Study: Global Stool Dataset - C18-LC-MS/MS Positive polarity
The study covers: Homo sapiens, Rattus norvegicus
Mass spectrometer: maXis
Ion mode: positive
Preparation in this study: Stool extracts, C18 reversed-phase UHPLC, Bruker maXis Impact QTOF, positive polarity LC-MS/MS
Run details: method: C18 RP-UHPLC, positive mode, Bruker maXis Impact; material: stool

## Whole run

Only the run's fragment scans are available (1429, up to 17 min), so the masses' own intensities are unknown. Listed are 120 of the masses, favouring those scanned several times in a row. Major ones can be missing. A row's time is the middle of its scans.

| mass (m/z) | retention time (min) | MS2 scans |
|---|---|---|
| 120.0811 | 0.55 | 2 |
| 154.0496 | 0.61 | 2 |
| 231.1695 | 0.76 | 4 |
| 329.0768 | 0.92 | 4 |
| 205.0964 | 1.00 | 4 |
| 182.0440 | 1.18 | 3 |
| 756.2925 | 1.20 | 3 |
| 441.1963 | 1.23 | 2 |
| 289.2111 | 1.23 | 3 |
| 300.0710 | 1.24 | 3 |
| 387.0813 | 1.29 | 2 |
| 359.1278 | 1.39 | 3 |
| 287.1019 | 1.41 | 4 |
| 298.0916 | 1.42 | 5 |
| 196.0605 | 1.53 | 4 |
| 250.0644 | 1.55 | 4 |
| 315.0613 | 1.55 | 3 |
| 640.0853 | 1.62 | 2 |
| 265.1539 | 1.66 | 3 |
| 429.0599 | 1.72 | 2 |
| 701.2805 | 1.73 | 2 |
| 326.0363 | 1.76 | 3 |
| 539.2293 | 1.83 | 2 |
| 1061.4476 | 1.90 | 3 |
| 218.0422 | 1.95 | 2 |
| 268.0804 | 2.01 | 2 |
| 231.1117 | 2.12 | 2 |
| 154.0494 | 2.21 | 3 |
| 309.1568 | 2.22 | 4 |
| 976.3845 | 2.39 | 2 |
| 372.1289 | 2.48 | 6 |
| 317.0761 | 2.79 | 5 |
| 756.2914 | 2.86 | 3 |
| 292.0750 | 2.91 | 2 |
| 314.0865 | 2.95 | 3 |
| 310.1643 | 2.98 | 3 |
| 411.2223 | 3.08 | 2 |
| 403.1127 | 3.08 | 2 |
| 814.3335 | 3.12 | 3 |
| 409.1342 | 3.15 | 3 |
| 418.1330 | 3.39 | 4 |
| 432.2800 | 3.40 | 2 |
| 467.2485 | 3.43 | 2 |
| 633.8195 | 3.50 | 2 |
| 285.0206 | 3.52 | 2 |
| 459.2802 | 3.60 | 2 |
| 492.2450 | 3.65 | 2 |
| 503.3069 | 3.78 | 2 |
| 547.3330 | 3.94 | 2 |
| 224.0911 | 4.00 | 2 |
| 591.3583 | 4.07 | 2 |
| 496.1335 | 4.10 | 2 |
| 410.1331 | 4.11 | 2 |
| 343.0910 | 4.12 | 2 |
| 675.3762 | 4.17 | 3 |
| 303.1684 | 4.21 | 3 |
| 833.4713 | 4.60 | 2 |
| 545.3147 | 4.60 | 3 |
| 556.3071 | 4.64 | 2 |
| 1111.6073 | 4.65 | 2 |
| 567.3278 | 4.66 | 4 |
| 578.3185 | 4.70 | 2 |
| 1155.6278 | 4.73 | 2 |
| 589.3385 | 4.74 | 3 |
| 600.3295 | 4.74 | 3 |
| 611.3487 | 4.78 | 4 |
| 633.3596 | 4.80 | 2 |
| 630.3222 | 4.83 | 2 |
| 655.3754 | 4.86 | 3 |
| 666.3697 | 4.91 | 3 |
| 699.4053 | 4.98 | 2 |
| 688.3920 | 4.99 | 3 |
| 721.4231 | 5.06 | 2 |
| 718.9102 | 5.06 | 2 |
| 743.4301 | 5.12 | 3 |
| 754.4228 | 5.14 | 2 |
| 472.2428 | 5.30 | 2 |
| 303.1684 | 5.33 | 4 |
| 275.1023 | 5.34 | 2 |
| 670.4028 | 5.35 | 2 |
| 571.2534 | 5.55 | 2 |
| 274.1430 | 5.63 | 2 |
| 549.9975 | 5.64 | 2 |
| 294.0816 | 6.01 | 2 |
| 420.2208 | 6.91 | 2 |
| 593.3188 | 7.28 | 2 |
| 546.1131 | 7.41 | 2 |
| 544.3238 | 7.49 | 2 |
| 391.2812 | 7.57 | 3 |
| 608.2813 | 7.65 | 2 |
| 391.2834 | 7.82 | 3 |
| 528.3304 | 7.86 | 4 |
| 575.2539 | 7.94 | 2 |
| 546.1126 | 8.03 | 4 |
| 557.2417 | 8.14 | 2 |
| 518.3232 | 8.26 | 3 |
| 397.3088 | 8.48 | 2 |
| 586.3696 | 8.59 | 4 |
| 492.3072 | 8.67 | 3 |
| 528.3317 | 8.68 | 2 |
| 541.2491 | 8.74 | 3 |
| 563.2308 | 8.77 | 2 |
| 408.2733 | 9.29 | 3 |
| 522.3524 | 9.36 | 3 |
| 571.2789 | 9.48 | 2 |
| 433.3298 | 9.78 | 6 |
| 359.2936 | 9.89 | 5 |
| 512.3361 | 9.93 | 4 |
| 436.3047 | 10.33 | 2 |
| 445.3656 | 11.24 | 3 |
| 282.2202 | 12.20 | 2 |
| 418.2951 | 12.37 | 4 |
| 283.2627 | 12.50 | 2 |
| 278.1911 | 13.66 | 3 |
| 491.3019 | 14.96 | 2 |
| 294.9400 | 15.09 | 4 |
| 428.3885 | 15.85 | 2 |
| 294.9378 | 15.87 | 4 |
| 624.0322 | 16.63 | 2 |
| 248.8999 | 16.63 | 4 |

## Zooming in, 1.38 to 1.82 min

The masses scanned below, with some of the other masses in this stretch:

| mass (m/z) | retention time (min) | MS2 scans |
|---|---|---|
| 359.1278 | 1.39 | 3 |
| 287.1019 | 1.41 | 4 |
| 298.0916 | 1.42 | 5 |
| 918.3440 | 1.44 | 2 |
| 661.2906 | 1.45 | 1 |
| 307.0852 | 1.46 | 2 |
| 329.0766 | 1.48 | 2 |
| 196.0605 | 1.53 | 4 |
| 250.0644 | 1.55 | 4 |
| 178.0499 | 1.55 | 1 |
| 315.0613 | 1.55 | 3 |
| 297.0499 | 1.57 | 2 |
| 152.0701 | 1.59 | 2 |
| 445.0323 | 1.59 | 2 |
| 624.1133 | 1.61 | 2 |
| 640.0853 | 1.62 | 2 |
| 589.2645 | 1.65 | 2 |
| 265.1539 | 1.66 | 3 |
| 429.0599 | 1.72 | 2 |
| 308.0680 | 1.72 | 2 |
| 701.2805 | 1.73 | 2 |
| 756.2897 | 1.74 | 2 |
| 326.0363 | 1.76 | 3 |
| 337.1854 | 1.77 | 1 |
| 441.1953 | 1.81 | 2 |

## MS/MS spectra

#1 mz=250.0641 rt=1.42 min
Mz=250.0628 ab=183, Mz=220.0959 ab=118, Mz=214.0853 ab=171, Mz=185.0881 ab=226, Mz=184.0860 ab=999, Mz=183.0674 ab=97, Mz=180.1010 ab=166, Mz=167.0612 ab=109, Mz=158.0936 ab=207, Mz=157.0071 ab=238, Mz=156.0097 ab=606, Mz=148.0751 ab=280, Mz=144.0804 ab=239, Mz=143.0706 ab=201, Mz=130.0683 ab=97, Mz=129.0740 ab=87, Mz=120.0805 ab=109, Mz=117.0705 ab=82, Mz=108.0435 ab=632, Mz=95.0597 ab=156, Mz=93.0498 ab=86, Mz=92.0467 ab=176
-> [M+H]+ of C11H11N3O2S; best candidate, uncertain: Sulfapyridine, Nc1ccc(S(=O)(=O)Nc2ccccn2)cc1. Likely class: Benzene and substituted derivatives.
Peak formulas, by exact mass: 250.0628: C11H12N3O2S+ precursor; 184.0860: C11H10N3+ (H2O2S lost); 157.0071: C5H5N2O2S+ (C6H7N lost); 156.0097: C6H6NO2S+ (C5H6N2 lost); 148.0751: C9H10NO+; 144.0804: C10H10N+; 120.0805: C8H10N+; 117.0705: C9H9+; 108.0435: C6H6NO+; 95.0597: C5H7N2+
Possible structures for C11H11N3O2S [M+H]+ (probability): Sulfapyridine, Nc1ccc(S(=O)(=O)Nc2ccccn2)cc1 (58%); other (42%)

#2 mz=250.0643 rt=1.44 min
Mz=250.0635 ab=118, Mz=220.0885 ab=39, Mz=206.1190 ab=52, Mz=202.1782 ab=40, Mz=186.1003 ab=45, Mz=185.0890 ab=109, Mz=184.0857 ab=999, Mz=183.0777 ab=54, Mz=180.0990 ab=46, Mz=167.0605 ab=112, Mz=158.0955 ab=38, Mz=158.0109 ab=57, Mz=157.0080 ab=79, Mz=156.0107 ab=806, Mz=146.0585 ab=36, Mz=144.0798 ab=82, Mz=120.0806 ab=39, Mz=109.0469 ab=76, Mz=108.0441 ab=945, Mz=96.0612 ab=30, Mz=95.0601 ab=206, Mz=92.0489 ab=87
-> Level 3: C11H11N3O2S | [M+H]+ | Sulfapyridine or isomer | c1(S(=O)(=O)Nc2ccccn2)ccc(N)cc1. Belongs to Benzene and substituted derivatives.
Peak formulas, by exact mass: 250.0635: C11H12N3O2S+ precursor; 186.1003: C11H12N3+ (O2S lost); 184.0857: C11H10N3+ (H2O2S lost); 167.0605: C11H7N2+; 156.0107: C6H6NO2S+ (C5H6N2 lost); 108.0441: C6H6NO+; 95.0601: C5H7N2+; 92.0489: C6H6N+

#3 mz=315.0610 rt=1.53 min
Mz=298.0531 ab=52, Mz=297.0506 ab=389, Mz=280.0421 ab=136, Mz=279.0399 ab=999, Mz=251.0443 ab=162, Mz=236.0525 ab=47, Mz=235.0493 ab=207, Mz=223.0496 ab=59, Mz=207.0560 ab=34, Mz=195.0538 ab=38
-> C15H11N2O6+; most likely C15H10N2O6 as [M+H]+. No structure assigned.
Peak formulas, by exact mass: 297.0506: C15H9N2O5+ (H2O lost); 223.0496: C13H7N2O2+ (C2H4O4 lost)

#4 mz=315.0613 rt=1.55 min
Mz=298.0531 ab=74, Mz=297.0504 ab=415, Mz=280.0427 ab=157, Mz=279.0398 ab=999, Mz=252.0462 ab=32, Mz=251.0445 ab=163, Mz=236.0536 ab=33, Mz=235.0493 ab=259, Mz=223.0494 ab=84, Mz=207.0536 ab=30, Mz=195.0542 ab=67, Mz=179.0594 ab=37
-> C15H11N2O6+; most likely C15H10N2O6 as [M+H]+. No structure assigned.
Peak formulas, by exact mass: 297.0504: C15H9N2O5+ (H2O lost); 223.0494: C13H7N2O2+ (C2H4O4 lost); 195.0542: C12H7N2O+

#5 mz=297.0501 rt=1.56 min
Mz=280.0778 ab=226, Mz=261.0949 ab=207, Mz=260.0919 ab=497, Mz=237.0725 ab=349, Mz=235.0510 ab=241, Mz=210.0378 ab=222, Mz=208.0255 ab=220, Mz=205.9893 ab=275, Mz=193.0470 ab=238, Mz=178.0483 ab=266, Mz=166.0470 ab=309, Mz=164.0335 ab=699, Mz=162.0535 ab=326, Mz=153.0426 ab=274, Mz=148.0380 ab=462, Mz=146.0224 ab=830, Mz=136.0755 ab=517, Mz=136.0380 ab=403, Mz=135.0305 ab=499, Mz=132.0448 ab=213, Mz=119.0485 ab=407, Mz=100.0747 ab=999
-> The ion is C15H9N2O5+. Another ion of the same compound would help confirm this.

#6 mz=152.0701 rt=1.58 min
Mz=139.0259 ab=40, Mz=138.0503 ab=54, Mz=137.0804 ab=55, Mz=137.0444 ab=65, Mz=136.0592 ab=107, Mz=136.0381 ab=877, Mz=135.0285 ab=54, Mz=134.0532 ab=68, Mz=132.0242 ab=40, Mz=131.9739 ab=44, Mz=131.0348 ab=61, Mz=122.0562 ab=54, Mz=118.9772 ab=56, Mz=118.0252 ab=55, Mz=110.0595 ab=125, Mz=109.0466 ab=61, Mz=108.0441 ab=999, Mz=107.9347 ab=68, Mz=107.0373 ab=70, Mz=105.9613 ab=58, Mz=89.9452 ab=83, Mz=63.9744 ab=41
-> C8H10NO2+; most likely C8H9NO2 as [M+H]+. No structure assigned. This scan alone may not settle the call.
Peak formulas, by exact mass: 136.0381: C7H6NO2+ (CH4 lost); 110.0595: C6H8NO+ (C2H2O lost); 108.0441: C6H6NO+ (C2H4O lost)

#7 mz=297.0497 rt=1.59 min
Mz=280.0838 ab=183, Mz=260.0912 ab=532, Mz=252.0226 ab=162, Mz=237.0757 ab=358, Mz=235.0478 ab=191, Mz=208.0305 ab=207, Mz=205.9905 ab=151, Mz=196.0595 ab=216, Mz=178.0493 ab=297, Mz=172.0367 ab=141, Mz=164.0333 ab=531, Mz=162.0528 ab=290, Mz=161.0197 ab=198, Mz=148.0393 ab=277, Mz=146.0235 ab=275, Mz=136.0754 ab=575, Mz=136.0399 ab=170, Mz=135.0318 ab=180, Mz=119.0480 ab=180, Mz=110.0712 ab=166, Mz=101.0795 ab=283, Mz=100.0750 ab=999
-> The ion is C15H9N2O5+. Another ion of the same compound would help confirm this. Much of the strong signal is not assigned to this ion.

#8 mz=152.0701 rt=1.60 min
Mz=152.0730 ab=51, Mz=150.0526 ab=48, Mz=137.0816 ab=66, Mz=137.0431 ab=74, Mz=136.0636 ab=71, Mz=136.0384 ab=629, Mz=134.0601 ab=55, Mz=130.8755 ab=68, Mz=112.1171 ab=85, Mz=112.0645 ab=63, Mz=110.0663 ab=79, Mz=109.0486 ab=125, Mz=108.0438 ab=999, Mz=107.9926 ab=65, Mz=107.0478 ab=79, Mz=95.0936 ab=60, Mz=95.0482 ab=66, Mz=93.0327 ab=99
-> The ion is C8H10NO2+.
Peak formulas, by exact mass: 136.0384: C7H6NO2+ (CH4 lost); 134.0601: C8H8NO+ (H2O lost); 108.0438: C6H6NO+ (C2H4O lost); 107.0478: C7H7O+ (CH3NO lost); 95.0482: C6H7O+ (C2H3NO lost); 93.0327: C6H5O+ (C2H5NO lost)

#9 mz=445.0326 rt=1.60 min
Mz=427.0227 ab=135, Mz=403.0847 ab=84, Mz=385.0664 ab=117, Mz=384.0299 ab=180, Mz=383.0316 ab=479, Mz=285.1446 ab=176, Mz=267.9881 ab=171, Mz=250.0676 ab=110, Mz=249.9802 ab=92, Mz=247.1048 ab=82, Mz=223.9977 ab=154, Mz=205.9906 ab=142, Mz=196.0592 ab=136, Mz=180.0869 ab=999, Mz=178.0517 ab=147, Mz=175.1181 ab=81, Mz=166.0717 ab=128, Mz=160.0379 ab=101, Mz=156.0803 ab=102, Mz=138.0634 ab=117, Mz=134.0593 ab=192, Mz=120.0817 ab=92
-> Ranked ion formulas (unconfirmed): C19H13N2O9S+, score 0.08. Losses from the precursor: H2O to 427.0227. By mass alone: 156.0803 C11H10N+.

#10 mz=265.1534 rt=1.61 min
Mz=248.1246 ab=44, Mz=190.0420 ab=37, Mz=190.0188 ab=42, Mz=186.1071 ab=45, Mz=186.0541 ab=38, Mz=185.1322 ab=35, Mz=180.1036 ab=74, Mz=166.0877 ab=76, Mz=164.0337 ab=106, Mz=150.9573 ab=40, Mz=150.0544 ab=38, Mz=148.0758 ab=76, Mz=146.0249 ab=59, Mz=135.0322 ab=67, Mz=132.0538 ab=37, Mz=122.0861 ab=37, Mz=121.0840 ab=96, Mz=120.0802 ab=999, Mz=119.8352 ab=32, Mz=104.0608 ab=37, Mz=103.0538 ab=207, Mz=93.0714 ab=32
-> C14H21N2O3+; most likely C14H20N2O3 as [M+H]+. No structure assigned. Likely class: Carboxylic acids and derivatives.
Peak formulas, by exact mass: 248.1246: C14H18NO3+ (NH3 lost); 164.0337: C8H6NO3+; 148.0758: C9H10NO+; 120.0802: C8H10N+; 103.0538: C8H7+

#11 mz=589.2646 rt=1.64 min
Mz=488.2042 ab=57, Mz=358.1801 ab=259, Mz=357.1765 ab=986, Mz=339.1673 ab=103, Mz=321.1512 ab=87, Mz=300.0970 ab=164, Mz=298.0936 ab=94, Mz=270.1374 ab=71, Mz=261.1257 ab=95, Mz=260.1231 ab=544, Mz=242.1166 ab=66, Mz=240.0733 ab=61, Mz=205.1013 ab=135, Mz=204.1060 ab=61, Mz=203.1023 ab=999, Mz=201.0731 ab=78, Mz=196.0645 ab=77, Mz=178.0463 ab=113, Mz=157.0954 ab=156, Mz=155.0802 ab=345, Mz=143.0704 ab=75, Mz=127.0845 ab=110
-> Unassigned.

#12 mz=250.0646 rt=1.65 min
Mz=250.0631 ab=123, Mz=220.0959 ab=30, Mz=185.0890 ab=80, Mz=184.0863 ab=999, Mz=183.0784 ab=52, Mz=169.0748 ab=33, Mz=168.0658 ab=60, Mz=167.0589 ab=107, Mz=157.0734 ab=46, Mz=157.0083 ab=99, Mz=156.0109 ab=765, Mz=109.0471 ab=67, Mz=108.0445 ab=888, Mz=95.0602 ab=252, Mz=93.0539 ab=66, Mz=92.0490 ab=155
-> C11H11N3O2S, seen as [M+H]+. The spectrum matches Sulfapyridine, Nc1ccc(S(=O)(=O)Nc2ccccn2)cc1 (MSI level 2). (Benzene and substituted derivatives).
Peak formulas, by exact mass: 250.0631: C11H12N3O2S+ precursor; 184.0863: C11H10N3+ (H2O2S lost); 167.0589: C11H7N2+; 156.0109: C6H6NO2S+ (C5H6N2 lost); 108.0445: C6H6NO+; 95.0602: C5H7N2+; 92.0490: C6H6N+

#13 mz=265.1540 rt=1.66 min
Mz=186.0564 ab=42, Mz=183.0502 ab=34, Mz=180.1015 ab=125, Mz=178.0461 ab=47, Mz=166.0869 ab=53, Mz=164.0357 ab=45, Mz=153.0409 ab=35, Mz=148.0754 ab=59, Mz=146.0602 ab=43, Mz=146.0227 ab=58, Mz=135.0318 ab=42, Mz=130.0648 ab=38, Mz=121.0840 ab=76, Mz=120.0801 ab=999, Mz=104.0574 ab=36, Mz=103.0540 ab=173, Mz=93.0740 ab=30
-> C14H21N2O3+; most likely C14H20N2O3 as [M+H]+. No structure assigned. Likely class: Carboxylic acids and derivatives.
Peak formulas, by exact mass: 180.1015: C10H14NO2+ (C4H7NO lost); 166.0869: C9H12NO2+ (C5H9NO lost); 148.0754: C9H10NO+; 146.0602: C9H8NO+; 120.0801: C8H10N+; 103.0540: C8H7+

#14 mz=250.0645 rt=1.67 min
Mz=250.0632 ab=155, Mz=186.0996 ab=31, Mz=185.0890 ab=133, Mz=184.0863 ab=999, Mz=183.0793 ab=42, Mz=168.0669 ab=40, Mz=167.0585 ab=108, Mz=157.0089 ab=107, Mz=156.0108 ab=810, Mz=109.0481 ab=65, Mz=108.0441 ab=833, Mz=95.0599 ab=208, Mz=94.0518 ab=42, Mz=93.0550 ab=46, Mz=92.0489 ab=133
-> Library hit: Sulfapyridine; C11H11N3O2S; [M+H]+; Nc1ccc(S(=O)(=O)Nc2ccccn2)cc1. Class: Benzenoids / Benzene and substituted derivatives.
Peak formulas, by exact mass: 250.0632: C11H12N3O2S+ precursor; 186.0996: C11H12N3+ (O2S lost); 184.0863: C11H10N3+ (H2O2S lost); 167.0585: C11H7N2+; 156.0108: C6H6NO2S+ (C5H6N2 lost); 108.0441: C6H6NO+; 95.0599: C5H7N2+; 92.0489: C6H6N+

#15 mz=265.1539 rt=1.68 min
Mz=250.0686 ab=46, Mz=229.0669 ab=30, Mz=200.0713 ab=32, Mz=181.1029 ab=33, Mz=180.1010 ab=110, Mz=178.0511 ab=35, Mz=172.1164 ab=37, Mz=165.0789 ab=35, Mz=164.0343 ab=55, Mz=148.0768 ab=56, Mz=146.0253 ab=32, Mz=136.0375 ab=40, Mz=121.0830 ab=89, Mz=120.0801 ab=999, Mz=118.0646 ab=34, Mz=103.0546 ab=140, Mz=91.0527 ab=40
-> C14H21N2O3+; most likely C14H20N2O3 as [M+H]+. No structure assigned. Likely class: Carboxylic acids and derivatives.
Peak formulas, by exact mass: 180.1010: C10H14NO2+ (C4H7NO lost); 164.0343: C8H6NO3+; 136.0375: C7H6NO2+; 120.0801: C8H10N+; 103.0546: C8H7+

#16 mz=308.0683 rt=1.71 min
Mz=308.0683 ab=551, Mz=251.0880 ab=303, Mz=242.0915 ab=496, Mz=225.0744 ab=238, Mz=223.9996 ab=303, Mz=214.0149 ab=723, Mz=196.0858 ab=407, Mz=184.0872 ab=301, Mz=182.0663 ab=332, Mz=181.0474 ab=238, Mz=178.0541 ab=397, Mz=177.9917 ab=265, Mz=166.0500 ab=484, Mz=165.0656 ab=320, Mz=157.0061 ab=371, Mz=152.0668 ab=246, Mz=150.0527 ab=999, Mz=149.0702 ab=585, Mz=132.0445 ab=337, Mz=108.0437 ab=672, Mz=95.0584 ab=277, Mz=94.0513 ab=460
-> Ranked ion formulas (unconfirmed): C13H14N3O4S+, score 0.67. If right, neutral C13H13N3O4S, [M+H]+. Under C13H14N3O4S+: peaks explained: 242.0915 C13H12N3O2+, 223.9996 C9H6NO4S+, 214.0149 C8H8NO4S+, 196.0858 C12H10N3+, 184.0872 C11H10N3+, 181.0474 C9H9O4+, 177.9917 C3H4N3O4S+, 166.0500 C8H8NO3+, 165.0656 C8H9N2O2+, 157.0061 C5H5N2O2S+, 150.0527 C8H8NO2+, 149.0702 C8H9N2O+, 132.0445 C8H6NO+, 108.0437 C6H6NO+, 95.0584 C5H7N2+.

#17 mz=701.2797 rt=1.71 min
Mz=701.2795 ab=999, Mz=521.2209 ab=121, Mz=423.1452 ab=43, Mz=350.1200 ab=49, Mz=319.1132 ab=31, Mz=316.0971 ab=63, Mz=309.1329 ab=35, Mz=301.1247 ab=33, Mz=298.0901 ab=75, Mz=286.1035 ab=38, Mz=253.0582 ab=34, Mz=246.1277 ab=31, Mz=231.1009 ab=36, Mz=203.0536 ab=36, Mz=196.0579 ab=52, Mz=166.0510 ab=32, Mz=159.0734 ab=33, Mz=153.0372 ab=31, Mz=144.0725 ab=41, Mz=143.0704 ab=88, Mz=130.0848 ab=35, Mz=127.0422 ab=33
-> Unassigned.

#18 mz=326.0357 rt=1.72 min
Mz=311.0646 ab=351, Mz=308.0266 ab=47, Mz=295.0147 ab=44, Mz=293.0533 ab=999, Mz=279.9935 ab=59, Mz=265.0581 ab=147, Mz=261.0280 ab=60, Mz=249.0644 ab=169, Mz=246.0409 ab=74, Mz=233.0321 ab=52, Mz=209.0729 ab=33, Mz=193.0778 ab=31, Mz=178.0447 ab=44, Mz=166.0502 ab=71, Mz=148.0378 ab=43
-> Reads as metal adduct ion.

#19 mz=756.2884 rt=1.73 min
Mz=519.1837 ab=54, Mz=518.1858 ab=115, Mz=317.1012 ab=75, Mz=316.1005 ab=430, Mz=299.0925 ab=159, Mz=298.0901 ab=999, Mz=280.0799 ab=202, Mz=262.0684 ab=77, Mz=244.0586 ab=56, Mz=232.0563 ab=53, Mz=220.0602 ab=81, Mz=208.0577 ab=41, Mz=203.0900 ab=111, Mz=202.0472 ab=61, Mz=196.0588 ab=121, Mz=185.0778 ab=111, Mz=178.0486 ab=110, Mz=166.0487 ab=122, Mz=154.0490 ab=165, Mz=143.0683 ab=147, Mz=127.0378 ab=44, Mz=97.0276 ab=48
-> Tentative composition C31H50NO20+.
Peak formulas, by exact mass: 519.1837: C19H35O16+; 518.1858: C22H32NO13+; 316.1005: C13H18NO8+; 298.0901: C13H16NO7+; 280.0799: C13H14NO6+; 262.0684: C13H12NO5+; 244.0586: C13H10NO4+; 220.0602: C11H10NO4+; 208.0577: C10H10NO4+; 203.0900: C9H15O5+; 202.0472: C11H8NO3+; 196.0588: C9H10NO4+; 185.0778: C9H13O4+; 178.0486: C9H8NO3+; 166.0487: C8H8NO3+; 154.0490: C7H8NO3+; 143.0683: C7H11O3+; 127.0378: C6H7O3+; 97.0276: C5H5O2+

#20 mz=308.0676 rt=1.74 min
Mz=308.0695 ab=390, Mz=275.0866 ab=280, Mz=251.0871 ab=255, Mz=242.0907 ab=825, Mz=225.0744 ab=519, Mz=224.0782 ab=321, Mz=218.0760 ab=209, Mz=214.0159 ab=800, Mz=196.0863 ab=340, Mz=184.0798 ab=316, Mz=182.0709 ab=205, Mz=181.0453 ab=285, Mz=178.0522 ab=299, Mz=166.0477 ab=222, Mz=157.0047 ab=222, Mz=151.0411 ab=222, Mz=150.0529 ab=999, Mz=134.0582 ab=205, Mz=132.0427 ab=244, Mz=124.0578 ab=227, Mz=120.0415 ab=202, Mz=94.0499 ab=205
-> Ranked ion formulas (unconfirmed): C13H14N3O4S+, score 0.11.

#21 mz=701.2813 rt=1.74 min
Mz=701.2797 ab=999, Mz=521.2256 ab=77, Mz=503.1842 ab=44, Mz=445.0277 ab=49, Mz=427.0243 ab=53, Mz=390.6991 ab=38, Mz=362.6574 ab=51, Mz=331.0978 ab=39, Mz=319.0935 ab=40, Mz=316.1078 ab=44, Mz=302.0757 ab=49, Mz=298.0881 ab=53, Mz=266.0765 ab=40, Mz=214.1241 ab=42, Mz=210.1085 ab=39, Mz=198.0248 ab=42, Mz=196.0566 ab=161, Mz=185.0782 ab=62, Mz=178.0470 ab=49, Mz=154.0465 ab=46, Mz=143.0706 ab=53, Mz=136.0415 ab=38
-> Not annotated.

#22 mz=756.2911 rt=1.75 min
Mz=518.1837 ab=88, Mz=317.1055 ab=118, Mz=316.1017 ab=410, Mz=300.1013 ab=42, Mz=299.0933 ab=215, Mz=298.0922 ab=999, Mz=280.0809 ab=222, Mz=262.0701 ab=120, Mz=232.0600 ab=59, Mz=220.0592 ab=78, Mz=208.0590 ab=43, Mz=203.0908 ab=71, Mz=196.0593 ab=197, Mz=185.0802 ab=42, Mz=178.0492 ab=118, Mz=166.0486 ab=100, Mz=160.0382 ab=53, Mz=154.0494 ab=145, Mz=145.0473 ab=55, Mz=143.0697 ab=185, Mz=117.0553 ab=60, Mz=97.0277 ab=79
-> Ranked ion formulas (unconfirmed): C31H50NO20+, score 0.17.

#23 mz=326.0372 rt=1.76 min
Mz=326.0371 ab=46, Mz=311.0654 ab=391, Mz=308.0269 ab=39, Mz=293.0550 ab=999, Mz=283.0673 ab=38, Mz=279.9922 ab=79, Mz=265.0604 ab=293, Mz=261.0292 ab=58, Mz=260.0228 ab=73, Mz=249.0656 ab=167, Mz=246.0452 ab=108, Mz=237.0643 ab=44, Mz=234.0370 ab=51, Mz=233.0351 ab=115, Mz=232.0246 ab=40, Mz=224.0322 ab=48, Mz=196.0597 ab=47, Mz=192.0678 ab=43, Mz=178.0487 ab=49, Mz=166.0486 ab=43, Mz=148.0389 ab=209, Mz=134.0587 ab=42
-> Reads as metal adduct ion.

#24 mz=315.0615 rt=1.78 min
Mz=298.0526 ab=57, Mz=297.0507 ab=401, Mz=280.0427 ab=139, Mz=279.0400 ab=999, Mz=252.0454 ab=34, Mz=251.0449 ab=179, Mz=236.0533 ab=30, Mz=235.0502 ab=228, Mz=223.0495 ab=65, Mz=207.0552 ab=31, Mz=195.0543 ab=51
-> C15H11N2O6+; most likely C15H10N2O6 as [M+H]+. No structure assigned.
Peak formulas, by exact mass: 297.0507: C15H9N2O5+ (H2O lost); 223.0495: C13H7N2O2+ (C2H4O4 lost); 195.0543: C12H7N2O+

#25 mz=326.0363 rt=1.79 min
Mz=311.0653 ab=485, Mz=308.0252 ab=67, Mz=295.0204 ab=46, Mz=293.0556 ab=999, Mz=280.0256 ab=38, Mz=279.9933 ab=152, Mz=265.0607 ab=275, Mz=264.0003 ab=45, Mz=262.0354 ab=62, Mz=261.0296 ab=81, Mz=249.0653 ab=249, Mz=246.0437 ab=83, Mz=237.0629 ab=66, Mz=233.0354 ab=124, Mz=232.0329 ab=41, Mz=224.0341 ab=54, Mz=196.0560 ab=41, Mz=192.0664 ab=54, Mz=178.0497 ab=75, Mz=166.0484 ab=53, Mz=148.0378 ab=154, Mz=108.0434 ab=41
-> Reads as metal adduct ion.

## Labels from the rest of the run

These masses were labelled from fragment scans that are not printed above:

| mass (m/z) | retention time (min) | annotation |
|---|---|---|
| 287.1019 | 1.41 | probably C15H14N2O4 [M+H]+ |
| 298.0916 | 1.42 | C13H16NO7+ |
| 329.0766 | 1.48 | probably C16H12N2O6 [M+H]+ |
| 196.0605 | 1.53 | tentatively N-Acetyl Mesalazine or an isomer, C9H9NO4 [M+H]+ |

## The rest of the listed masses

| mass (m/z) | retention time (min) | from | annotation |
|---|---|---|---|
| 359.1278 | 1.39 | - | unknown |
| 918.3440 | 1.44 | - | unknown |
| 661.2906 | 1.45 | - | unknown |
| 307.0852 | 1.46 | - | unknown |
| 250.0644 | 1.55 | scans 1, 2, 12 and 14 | putatively Sulfapyridine, C11H11N3O2S [M+H]+, often an added standard |
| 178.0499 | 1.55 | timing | probably [M+H-H2O]+ of the molecule that gives 196.0605 (tentatively N-Acetyl Mesalazine or an isomer) |
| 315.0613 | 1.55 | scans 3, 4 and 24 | probably C15H10N2O6 [M+H]+ |
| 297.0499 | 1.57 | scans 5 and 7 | probably C15H9N2O5+ |
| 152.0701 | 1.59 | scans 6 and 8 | probably C8H9NO2 [M+H]+ |
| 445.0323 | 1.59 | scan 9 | unknown |
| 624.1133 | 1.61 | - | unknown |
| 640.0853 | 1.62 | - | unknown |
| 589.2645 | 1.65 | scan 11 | unknown |
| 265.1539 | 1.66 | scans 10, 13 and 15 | probably C14H20N2O3 [M+H]+ |
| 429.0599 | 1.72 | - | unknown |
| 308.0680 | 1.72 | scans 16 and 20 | unknown |
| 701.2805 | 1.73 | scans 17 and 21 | unknown |
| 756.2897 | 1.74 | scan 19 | tentatively C31H50NO20+ |
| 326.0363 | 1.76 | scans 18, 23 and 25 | probably a metal adduct ion |
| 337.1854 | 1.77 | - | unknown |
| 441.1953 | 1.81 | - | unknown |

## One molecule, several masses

- At 1.53 min, 2 masses probably come from one molecule, tentatively N-Acetyl Mesalazine or an isomer (C9H9NO4): 196.0605 [M+H]+ and 178.0499 [M+H-H2O]+.